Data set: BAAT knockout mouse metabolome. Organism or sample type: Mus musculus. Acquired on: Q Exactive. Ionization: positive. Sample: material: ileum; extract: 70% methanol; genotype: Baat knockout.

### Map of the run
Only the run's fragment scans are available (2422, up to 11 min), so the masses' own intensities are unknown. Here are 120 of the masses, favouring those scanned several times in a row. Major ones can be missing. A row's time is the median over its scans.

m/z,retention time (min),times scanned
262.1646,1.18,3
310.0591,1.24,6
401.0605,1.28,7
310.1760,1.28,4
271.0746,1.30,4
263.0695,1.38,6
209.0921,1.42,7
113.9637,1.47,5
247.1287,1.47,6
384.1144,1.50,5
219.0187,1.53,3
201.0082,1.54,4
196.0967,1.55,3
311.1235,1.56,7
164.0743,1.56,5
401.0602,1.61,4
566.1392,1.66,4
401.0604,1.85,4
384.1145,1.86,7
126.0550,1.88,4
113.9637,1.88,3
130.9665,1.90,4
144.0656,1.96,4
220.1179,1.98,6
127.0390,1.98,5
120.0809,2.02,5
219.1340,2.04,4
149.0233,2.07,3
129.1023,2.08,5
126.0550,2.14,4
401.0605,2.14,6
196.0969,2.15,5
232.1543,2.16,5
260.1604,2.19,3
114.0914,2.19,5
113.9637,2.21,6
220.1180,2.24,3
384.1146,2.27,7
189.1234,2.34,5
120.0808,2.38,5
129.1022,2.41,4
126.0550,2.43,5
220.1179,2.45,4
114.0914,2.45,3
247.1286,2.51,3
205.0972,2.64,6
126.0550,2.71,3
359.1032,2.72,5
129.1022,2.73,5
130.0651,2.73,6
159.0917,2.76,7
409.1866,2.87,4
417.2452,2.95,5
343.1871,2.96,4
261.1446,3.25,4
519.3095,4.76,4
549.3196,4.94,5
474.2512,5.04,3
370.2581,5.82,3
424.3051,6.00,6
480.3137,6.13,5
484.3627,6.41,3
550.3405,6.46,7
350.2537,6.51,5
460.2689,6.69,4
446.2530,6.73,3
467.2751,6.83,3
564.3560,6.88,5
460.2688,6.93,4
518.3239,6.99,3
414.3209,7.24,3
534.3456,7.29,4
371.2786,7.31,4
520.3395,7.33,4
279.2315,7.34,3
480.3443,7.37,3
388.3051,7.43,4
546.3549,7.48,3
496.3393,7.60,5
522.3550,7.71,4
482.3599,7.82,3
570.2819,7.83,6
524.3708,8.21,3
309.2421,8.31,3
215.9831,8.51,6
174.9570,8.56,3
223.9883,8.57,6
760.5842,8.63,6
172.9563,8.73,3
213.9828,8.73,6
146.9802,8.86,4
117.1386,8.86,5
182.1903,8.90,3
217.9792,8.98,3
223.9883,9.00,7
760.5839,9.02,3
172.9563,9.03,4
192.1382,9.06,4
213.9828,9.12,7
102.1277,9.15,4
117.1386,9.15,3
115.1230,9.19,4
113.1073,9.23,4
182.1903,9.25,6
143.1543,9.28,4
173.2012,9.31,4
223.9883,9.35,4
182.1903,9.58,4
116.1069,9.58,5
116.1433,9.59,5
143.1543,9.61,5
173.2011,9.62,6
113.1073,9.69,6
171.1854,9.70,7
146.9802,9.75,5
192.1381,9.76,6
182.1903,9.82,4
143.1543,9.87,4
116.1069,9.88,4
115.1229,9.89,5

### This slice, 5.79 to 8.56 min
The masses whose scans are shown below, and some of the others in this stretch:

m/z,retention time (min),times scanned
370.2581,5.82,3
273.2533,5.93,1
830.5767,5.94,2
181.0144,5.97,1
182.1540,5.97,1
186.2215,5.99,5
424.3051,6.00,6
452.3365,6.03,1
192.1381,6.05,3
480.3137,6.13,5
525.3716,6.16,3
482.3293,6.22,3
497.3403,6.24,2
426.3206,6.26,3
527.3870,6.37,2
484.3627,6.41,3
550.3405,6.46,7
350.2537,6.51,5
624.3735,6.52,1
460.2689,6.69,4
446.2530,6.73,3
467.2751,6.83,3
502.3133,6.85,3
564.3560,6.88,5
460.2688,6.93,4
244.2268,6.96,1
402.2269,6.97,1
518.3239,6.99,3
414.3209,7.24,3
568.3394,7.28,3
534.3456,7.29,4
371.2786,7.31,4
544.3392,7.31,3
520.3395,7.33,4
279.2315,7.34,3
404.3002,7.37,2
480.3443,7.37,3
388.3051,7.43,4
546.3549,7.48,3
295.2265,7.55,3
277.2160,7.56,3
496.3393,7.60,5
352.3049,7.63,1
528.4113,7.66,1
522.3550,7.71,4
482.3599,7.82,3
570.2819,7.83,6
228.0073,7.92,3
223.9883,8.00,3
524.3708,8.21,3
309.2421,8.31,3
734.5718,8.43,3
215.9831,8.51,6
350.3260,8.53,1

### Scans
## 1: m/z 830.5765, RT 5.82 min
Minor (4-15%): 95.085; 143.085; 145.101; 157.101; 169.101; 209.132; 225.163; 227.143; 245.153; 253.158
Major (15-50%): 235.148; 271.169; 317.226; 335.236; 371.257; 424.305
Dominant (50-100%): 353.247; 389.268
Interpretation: [2M+NH4]+ of C24H38O5; probably 3-Dehydrocholic acid, CC(CCC(=O)O)C1CCC2C3C(O)CC4CC(=O)CCC4(C)C3CC(O)C12C or a near isomer. Estimated probability 0.76. Likely class: Steroids and steroid derivatives. Another ion of the same compound would help confirm this.
Peaks:
- m/z 424.305 C24H42NO5+
- m/z 389.268 C24H37O4+
- m/z 371.257 C24H35O3+
- m/z 353.247 C24H33O2+
- m/z 335.236 C24H31O+
- m/z 317.226 C24H29+
- m/z 271.169 C18H23O2+
- m/z 253.158 C18H21O+
- m/z 245.153 C16H21O2+
- m/z 235.148 C18H19+
- m/z 227.143 C16H19O+
- m/z 225.163 C17H21+
- m/z 209.132 C16H17+
- m/z 169.101 C13H13+
- m/z 157.101 C12H13+
- m/z 145.101 C11H13+
- m/z 143.085 C11H11+
- m/z 95.085 C7H11+

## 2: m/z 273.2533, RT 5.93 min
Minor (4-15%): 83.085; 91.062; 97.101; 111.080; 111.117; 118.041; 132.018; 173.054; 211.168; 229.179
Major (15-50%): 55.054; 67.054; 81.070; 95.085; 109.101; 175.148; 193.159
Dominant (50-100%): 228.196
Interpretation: Mass differences fit C2H7N to 228.196. Tentative formulas, best first: C15H33N2O2+ 0.56. Top candidate: [M+H]+ of C15H32N2O2. Assuming C15H33N2O2+: assigned product ions: 228.196 C13H26NO2+, 111.117 C8H15+, 111.080 C7H11O+, 109.101 C8H13+, 97.101 C7H13+, 95.085 C7H11+, 83.085 C6H11+, 81.070 C6H9+, 67.054 C5H7+, 55.054 C4H7+. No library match.

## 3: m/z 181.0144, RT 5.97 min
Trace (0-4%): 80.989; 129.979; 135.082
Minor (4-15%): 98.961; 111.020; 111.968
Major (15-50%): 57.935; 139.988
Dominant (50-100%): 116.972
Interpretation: Reads as inorganic or metal-containing ion. Estimated probability 0.80.

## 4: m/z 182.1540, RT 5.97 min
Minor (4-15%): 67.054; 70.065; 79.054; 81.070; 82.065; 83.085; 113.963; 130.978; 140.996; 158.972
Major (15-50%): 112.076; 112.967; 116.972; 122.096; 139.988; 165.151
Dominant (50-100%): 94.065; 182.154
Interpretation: Likely formula C11H19NO ([M+H]+, ion C11H20NO+). Estimated probability 0.77.
Peaks:
- m/z 182.154 C11H20NO+ precursor
- m/z 122.096 C8H12N+ (C3H8O lost)
- m/z 112.076 C6H10NO+ (C5H10 lost)
- m/z 94.065 C6H8N+ (C5H12O lost)
- m/z 83.085 C6H11+ (C5H9NO lost)
- m/z 82.065 C5H8N+ (C6H12O lost)
- m/z 81.070 C6H9+ (C5H11NO lost)
- m/z 79.054 C6H7+ (C5H13NO lost)
- m/z 70.065 C4H8N+ (C7H12O lost)
- m/z 67.054 C5H7+ (C6H13NO lost)

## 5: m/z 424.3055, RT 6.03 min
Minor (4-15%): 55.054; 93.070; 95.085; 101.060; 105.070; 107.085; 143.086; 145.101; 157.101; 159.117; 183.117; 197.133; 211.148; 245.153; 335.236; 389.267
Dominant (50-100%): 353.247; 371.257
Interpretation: This mass peaks at the same time as that of scan 1, and the two masses fit one molecule, C24H38O5, as [2M+NH4]+ there and [M+NH4]+ here. C24H38O5, seen as [M+NH4]+. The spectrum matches 3-Dehydrocholic acid, CC(CCC(=O)O)C1CCC2C3C(O)CC4CC(=O)CCC4(C)C3CC(O)C12C (MSI level 2). Compound class: Lipids and lipid-like molecules / Steroids and steroid derivatives.
Peaks:
- m/z 371.257 C24H35O3+ (2 H2O + NH3 lost)
- m/z 353.247 C24H33O2+
- m/z 335.236 C24H31O+
- m/z 211.148 C16H19+
- m/z 197.133 C15H17+
- m/z 183.117 C14H15+
- m/z 159.117 C12H15+
- m/z 157.101 C12H13+
- m/z 145.101 C11H13+
- m/z 143.086 C11H11+
- m/z 107.085 C8H11+
- m/z 105.070 C8H9+
- m/z 101.060 C5H9O2+
- m/z 95.085 C7H11+
- m/z 93.070 C7H9+
- m/z 55.054 C4H7+

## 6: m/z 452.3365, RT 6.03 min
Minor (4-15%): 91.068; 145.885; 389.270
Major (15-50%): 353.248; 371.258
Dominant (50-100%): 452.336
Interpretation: Likely formula C26H42O5 ([M+NH4]+, ion C26H46NO5+). Estimated probability 0.85. Likely class: Steroids and steroid derivatives.
Peaks:
- m/z 452.336 C26H46NO5+ precursor
- m/z 371.258 C24H35O3+
- m/z 353.248 C24H33O2+
Structure candidates for C26H42O5 [M+NH4]+, most likely first:
- CCOC(=O)CCC(C)C1CCC2C3C(O)CC4CC(O)CCC4(C)C3CC(=O)C12C (in silico): 14%
- something else: 86%

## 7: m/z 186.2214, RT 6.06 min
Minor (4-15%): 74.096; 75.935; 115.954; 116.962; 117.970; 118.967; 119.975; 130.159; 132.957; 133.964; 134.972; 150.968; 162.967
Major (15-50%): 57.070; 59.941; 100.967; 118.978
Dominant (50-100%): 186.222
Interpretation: The ion is C12H28N+.

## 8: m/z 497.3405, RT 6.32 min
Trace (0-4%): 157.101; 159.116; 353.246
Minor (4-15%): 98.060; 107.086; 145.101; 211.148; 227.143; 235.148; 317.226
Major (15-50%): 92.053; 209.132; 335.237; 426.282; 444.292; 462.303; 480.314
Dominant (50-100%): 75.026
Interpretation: The ion is C27H49N2O4S+. Estimated probability 0.98. Likely class: Steroids and steroid derivatives.
Peaks:
- m/z 480.314 C27H46NO4S+ (NH3 lost)
- m/z 462.303 C27H44NO3S+ (H2O + NH3 lost)
- m/z 444.292 C27H42NO2S+ (2 H2O + NH3 lost)
- m/z 426.282 C27H40NOS+
- m/z 227.143 C16H19O+
- m/z 211.148 C16H19+
- m/z 145.101 C11H13+
- m/z 107.086 C8H11+
- m/z 98.060 C5H8NO+
- m/z 92.053 C3H10NS+
- m/z 75.026 C3H7S+

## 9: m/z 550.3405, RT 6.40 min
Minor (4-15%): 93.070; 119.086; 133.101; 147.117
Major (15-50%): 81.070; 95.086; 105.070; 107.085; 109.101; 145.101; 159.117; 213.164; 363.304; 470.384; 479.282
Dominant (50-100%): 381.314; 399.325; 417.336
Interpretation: The ion is C27H52NO8S+. Estimated probability 0.99. Likely class: Steroids and steroid derivatives.
Peaks:
- m/z 479.282 C27H43O5S+
- m/z 470.384 C27H52NO5+ (SO3 lost)
- m/z 213.164 C16H21+
- m/z 159.117 C12H15+
- m/z 147.117 C11H15+
- m/z 145.101 C11H13+
- m/z 133.101 C10H13+
- m/z 119.086 C9H11+
- m/z 109.101 C8H13+
- m/z 107.085 C8H11+
- m/z 105.070 C8H9+
- m/z 95.086 C7H11+
- m/z 93.070 C7H9+
- m/z 81.070 C6H9+

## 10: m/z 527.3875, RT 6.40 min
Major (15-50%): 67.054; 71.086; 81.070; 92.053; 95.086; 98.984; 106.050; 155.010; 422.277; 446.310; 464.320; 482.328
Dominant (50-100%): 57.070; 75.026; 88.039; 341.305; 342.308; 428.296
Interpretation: Tentative composition C29H55N2O4S+. Estimated probability 0.55.
Peaks:
- m/z 482.328 C27H48NO4S+ (C2H7N lost)
- m/z 464.320 C27H46NO3S+
- m/z 446.310 C27H44NO2S+
- m/z 428.296 C27H42NOS+
- m/z 341.305 C21H41O3+ (C8H14N2OS lost)
- m/z 106.050 C3H8NO3+
- m/z 95.086 C7H11+
- m/z 92.053 C3H10NS+
- m/z 88.039 C3H6NO2+
- m/z 81.070 C6H9+
- m/z 75.026 C3H7S+
- m/z 71.086 C5H11+
- m/z 67.054 C5H7+
- m/z 57.070 C4H9+

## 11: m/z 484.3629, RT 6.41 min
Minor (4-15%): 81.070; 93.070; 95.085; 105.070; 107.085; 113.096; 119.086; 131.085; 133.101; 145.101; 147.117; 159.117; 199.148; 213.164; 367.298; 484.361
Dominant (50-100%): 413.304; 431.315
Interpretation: Likely formula C27H46O6 ([M+NH4]+, ion C27H50NO6+). Estimated probability 0.97. Likely class: Steroids and steroid derivatives.
Peaks:
- m/z 484.361 C27H50NO6+ precursor
- m/z 431.315 C27H43O4+ (2 H2O + NH3 lost)
- m/z 413.304 C27H41O3+
- m/z 213.164 C16H21+
- m/z 199.148 C15H19+
- m/z 159.117 C12H15+
- m/z 147.117 C11H15+
- m/z 145.101 C11H13+
- m/z 133.101 C10H13+
- m/z 131.085 C10H11+
- m/z 119.086 C9H11+
- m/z 113.096 C7H13O+
- m/z 107.085 C8H11+
- m/z 105.070 C8H9+
- m/z 95.085 C7H11+
- m/z 93.070 C7H9+
- m/z 81.070 C6H9+
Structure candidates for C27H46O6 [M+NH4]+, most likely first:
- CC(CCC(O)C(C)C(=O)O)C1CCC2C3C(O)CC4CC(O)CCC4(C)C3CC(O)C12C: 16%
- CC(CCCC(CO)C(=O)O)C1CCC2C3C(O)CC4CC(O)CCC4(C)C3CC(O)C12C: 15%
- CC(CC(O)CC(C)C1CCC2C3C(O)CC4CC(O)CCC4(C)C3CC(O)C12C)C(=O)O: 9%
- CC(CCCC(C)C1CCC2C3C(O)C(O)C4CC(O)CCC4(C)C3CC(O)C12C)C(=O)O: 4%
- CC(CCC(O)C(C)C1CCC2C3C(O)CC4CC(O)CCC4(C)C3CC(O)C12C)C(=O)O: 3%
- something else: 53%

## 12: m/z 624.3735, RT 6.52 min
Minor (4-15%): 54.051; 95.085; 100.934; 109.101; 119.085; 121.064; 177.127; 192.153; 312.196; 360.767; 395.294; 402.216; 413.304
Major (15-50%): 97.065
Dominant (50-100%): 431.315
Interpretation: Tentative composition C33H54NO10+. Estimated probability 0.72. Likely class: Steroids and steroid derivatives.
Peaks:
- m/z 431.315 C27H43O4+ (C6H11NO6 lost)
- m/z 413.304 C27H41O3+
- m/z 395.294 C27H39O2+
- m/z 312.196 C20H26NO2+
- m/z 177.127 C12H17O+
- m/z 121.064 C8H9O+
- m/z 119.085 C9H11+
- m/z 109.101 C8H13+
- m/z 97.065 C6H9O+
- m/z 95.085 C7H11+

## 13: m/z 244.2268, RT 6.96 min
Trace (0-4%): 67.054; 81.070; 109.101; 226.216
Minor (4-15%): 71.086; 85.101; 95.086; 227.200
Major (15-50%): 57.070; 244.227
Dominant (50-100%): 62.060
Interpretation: [M+H]+ of N-lauroylethanolamine (C14H29NO2); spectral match. CCCCCCCCCCCC(=O)NCCO The spectrum does not place double bonds or branches. Belongs to Organic nitrogen compounds > Organonitrogen compounds.
Peaks:
- m/z 244.227 C14H30NO2+ precursor
- m/z 227.200 C14H27O2+ (NH3 lost)
- m/z 226.216 C14H28NO+ (H2O lost)
- m/z 109.101 C8H13+
- m/z 95.086 C7H11+
- m/z 81.070 C6H9+
- m/z 71.086 C5H11+ (C9H19NO2 lost)
- m/z 67.054 C5H7+
- m/z 62.060 C2H8NO+ (C12H22O lost)
- m/z 57.070 C4H9+ (C10H21NO2 lost)

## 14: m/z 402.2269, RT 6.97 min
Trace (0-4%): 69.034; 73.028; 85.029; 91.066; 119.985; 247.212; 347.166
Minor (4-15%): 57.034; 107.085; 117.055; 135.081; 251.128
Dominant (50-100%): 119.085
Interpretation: Likely formula C23H28O5 ([M+NH4]+, ion C23H32NO5+). Estimated probability 0.88.
Peaks:
- m/z 251.128 C14H19O4+ (C9H13NO lost)
- m/z 135.081 C9H11O+
- m/z 119.085 C9H11+
- m/z 117.055 C5H9O3+
- m/z 107.085 C8H11+
- m/z 57.034 C3H5O+

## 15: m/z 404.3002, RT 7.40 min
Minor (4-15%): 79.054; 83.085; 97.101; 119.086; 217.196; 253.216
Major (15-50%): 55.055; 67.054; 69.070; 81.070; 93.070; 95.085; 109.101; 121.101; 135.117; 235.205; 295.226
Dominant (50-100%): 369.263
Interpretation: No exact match. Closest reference: Nephrosteranic acid, CCCCCCCCCCCC1OC(=O)C(C)C1C(=O)O ([M+NH4]+ 316.2482), shifted by +88.0524 (+C4H8O2). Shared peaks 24, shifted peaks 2. That gives C21H38O6 ([M+NH4]+). The formula is firmer than the structure.
Peaks:
- m/z 369.263 C21H37O5+ (H2O + NH3 lost)
- m/z 253.216 C16H29O2+ (C5H13NO4 lost)
- m/z 217.196 C16H25+
- m/z 135.117 C10H15+
- m/z 121.101 C9H13+
- m/z 119.086 C9H11+
- m/z 109.101 C8H13+
- m/z 97.101 C7H13+
- m/z 95.085 C7H11+
- m/z 93.070 C7H9+
- m/z 83.085 C6H11+
- m/z 81.070 C6H9+
- m/z 69.070 C5H9+
- m/z 67.054 C5H7+
- m/z 55.055 C4H7+

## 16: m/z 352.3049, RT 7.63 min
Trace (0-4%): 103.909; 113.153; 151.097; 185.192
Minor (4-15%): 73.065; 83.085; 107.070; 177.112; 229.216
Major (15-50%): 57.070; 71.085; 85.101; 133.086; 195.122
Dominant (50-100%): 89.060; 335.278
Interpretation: Likely formula C18H38O5 ([M+NH4]+, ion C18H42NO5+). Estimated probability 0.97. Likely class: Organooxygen compounds.
Peaks:
- m/z 335.278 C18H39O5+ (NH3 lost)
- m/z 195.122 C8H19O5+ (C10H23N lost)
- m/z 107.070 C4H11O3+
- m/z 85.101 C6H13+
- m/z 83.085 C6H11+
- m/z 73.065 C4H9O+
- m/z 71.085 C5H11+
- m/z 57.070 C4H9+
Structure candidates for C18H38O5 [M+NH4]+, most likely first:
- 2-[2-[2-(2-decoxyethoxy)ethoxy]ethoxy]ethanol, CCCCCCCCCCOCCOCCOCCOCCO: 37%
- 2-[2-[2-[2-(8-methylnonoxy)ethoxy]ethoxy]ethoxy]ethanol, CC(C)CCCCCCCOCCOCCOCCOCCO: 5%
- something else: 58%

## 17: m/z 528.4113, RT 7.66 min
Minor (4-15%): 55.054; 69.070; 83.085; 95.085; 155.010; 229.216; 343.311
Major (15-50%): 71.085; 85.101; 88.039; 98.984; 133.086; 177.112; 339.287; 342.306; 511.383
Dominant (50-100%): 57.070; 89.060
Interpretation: The ion is C26H58NO9+. Estimated probability 1.00. Likely class: Organooxygen compounds.
Peaks:
- m/z 511.383 C26H55O9+ (NH3 lost)
- m/z 229.216 C14H29O2+
- m/z 177.112 C8H17O4+
- m/z 133.086 C6H13O3+
- m/z 95.085 C7H11+
- m/z 89.060 C4H9O2+
- m/z 85.101 C6H13+
- m/z 83.085 C6H11+
- m/z 71.085 C5H11+
- m/z 69.070 C5H9+
- m/z 57.070 C4H9+
- m/z 55.054 C4H7+

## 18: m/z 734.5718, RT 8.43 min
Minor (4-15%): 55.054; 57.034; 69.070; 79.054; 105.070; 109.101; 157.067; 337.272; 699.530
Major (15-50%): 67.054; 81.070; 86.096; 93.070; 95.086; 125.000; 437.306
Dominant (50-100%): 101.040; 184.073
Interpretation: Fragments are those of a phosphatidylcholine. Mass fits PC 32:0, C40H80NO8P, as [M+H]+.
Peaks:
- m/z 699.530 C40H76O7P+ (H2O + NH3 lost)
- m/z 184.073 C5H15NO4P+
- m/z 125.000 C2H6O4P+
- m/z 109.101 C8H13+
- m/z 105.070 C8H9+
- m/z 95.086 C7H11+
- m/z 93.070 C7H9+
- m/z 86.096 C5H12N+
- m/z 81.070 C6H9+
- m/z 79.054 C6H7+
- m/z 69.070 C5H9+
- m/z 67.054 C5H7+
- m/z 57.034 C3H5O+
- m/z 55.054 C4H7+

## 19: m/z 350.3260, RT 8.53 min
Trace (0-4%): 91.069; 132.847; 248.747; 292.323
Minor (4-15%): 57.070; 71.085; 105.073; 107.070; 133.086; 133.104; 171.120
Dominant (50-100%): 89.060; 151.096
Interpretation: Likely formula C19H40O4 ([M+NH4]+, ion C19H44NO4+). Estimated probability 0.93. Likely class: Organooxygen compounds.
Peaks:
- m/z 151.096 C6H15O4+ (C13H29N lost)
- m/z 107.070 C4H11O3+
- m/z 71.085 C5H11+
- m/z 57.070 C4H9+
Structure candidates for C19H40O4 [M+NH4]+, most likely first:
- 2-[2-(2-tridecoxyethoxy)ethoxy]ethanol, CCCCCCCCCCCCCOCCOCCOCCO: 50%
- 2-[2-(2-tridecan-2-yloxyethoxy)ethoxy]ethanol, CCCCCCCCCCCC(C)OCCOCCOCCO: 9%
- something else: 41%

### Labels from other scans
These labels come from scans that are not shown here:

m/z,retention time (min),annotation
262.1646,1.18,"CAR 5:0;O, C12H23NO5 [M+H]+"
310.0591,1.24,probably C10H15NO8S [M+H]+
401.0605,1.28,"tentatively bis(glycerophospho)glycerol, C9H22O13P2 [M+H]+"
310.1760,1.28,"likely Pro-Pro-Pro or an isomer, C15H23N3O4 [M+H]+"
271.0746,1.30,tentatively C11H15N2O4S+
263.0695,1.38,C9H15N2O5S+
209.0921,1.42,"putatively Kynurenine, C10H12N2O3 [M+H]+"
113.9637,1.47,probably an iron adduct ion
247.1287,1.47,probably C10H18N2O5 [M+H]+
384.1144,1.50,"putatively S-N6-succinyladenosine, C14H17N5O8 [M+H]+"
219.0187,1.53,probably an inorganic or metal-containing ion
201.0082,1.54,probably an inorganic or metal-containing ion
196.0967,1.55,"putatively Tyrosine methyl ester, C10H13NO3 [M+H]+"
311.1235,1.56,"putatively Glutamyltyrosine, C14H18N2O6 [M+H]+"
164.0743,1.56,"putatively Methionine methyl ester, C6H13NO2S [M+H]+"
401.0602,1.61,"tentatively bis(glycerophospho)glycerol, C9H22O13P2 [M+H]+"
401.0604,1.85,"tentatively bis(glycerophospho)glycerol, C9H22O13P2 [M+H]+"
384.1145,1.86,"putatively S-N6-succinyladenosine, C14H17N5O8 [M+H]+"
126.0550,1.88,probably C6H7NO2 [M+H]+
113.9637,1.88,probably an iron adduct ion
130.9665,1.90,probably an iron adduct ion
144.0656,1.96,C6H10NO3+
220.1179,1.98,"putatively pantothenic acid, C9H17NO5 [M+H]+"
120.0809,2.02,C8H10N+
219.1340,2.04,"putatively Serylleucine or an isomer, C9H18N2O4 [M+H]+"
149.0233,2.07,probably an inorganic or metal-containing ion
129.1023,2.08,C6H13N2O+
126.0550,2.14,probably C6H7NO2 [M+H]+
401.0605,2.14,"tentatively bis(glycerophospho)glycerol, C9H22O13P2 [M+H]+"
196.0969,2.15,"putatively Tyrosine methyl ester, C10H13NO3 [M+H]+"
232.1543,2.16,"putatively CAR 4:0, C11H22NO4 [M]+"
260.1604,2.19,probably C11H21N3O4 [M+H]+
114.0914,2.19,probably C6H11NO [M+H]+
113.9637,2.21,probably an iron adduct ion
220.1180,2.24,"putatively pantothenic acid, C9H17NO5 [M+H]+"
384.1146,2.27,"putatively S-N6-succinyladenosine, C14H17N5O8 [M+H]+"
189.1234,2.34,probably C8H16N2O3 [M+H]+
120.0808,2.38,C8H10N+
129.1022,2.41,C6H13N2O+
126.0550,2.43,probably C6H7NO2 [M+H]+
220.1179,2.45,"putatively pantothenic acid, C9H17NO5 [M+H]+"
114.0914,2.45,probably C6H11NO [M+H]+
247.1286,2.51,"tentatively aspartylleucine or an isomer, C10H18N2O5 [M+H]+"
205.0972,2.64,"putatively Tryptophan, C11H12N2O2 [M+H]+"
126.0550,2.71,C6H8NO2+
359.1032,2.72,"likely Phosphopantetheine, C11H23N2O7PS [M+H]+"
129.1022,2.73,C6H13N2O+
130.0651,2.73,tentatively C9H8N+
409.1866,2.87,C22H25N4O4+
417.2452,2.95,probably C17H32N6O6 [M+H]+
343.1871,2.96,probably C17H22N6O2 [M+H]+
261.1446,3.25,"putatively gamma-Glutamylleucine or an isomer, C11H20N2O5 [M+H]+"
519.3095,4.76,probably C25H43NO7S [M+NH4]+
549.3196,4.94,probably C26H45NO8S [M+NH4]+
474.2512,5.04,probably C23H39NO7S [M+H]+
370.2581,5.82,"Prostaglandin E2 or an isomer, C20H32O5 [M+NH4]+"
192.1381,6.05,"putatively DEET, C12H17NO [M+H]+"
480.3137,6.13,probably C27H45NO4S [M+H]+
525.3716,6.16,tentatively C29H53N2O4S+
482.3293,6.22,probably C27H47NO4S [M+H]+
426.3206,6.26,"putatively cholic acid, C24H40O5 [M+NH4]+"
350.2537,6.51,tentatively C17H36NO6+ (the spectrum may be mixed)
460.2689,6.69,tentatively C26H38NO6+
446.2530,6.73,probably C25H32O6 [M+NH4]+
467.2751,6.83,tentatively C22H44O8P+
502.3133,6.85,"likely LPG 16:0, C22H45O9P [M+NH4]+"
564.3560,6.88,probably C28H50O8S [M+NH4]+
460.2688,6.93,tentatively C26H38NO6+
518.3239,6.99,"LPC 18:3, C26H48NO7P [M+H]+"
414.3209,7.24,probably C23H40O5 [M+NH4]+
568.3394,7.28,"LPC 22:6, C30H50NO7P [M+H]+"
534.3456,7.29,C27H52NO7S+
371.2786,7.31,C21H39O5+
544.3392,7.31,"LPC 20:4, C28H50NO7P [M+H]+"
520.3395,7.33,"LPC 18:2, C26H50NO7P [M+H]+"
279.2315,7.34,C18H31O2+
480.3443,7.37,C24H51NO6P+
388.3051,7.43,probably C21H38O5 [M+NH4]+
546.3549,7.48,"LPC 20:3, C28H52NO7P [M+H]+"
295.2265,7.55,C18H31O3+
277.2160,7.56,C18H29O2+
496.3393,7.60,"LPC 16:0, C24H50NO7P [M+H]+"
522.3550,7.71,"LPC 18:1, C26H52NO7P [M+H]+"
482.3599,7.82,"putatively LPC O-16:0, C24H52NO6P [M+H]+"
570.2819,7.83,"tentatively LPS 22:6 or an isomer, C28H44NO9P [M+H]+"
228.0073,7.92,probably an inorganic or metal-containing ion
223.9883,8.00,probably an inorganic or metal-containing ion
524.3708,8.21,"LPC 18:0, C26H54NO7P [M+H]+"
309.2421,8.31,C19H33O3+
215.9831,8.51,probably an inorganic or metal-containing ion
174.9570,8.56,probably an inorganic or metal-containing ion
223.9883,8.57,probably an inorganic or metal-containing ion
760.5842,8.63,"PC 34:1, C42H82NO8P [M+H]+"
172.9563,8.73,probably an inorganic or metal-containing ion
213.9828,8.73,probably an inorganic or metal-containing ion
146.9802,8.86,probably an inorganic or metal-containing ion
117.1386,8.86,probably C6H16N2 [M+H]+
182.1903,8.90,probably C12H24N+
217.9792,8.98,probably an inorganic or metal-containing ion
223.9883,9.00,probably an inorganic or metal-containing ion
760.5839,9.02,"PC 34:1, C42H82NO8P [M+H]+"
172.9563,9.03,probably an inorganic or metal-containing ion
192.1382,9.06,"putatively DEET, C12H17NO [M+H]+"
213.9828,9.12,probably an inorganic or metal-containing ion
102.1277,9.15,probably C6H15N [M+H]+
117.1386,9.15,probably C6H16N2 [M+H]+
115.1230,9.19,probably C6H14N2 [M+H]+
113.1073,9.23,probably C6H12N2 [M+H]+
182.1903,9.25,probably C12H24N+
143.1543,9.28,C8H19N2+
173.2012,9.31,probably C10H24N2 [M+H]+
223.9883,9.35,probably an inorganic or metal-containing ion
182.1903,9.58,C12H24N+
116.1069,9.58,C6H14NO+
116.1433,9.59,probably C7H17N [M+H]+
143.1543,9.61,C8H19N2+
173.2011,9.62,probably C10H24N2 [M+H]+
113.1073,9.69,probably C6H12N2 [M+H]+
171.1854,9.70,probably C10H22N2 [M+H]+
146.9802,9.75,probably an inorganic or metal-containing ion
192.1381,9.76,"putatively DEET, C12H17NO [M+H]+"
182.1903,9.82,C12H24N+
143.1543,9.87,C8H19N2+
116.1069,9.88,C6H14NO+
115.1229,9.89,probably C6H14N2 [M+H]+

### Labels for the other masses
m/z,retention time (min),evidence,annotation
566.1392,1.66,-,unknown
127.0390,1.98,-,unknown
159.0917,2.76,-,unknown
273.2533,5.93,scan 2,unknown
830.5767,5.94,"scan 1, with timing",probably [2M+NH4]+ of the molecule that gives 424.3051 (putatively 3-Dehydrocholic acid)
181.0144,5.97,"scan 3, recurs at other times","probably an inorganic or metal-containing ion (perhaps background, or a peak's tail)"
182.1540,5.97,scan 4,probably C11H19NO [M+H]+
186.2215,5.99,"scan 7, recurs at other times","probably C12H28N+ (perhaps background, or a peak's tail)"
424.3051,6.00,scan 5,"putatively 3-Dehydrocholic acid, C24H38O5 [M+NH4]+"
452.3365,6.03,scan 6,probably C26H42O5 [M+NH4]+
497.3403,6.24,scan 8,C27H49N2O4S+
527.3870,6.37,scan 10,tentatively C29H55N2O4S+
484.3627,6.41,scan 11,probably C27H46O6 [M+NH4]+
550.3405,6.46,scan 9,C27H52NO8S+
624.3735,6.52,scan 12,tentatively C33H54NO10+
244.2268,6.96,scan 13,"putatively N-lauroylethanolamine or an isomer, C14H29NO2 [M+H]+"
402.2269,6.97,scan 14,probably C23H28O5 [M+NH4]+
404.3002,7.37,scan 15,probably C21H38O6 [M+NH4]+
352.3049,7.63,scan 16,"probably C18H38O5 [M+NH4]+, in a PEG-type series, so probably a contaminant"
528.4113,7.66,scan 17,"C26H58NO9+, in a PEG-type series, so probably a contaminant"
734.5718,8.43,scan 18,"PC 32:0, C40H80NO8P [M+H]+"
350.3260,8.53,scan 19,"probably C19H40O4 [M+NH4]+, in a PEG-type series, so probably a contaminant"

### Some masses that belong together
- At 6.00 min, 2 masses probably come from one molecule, putatively 3-Dehydrocholic acid (C24H38O5): 424.3051 [M+NH4]+ and 830.5767 [2M+NH4]+.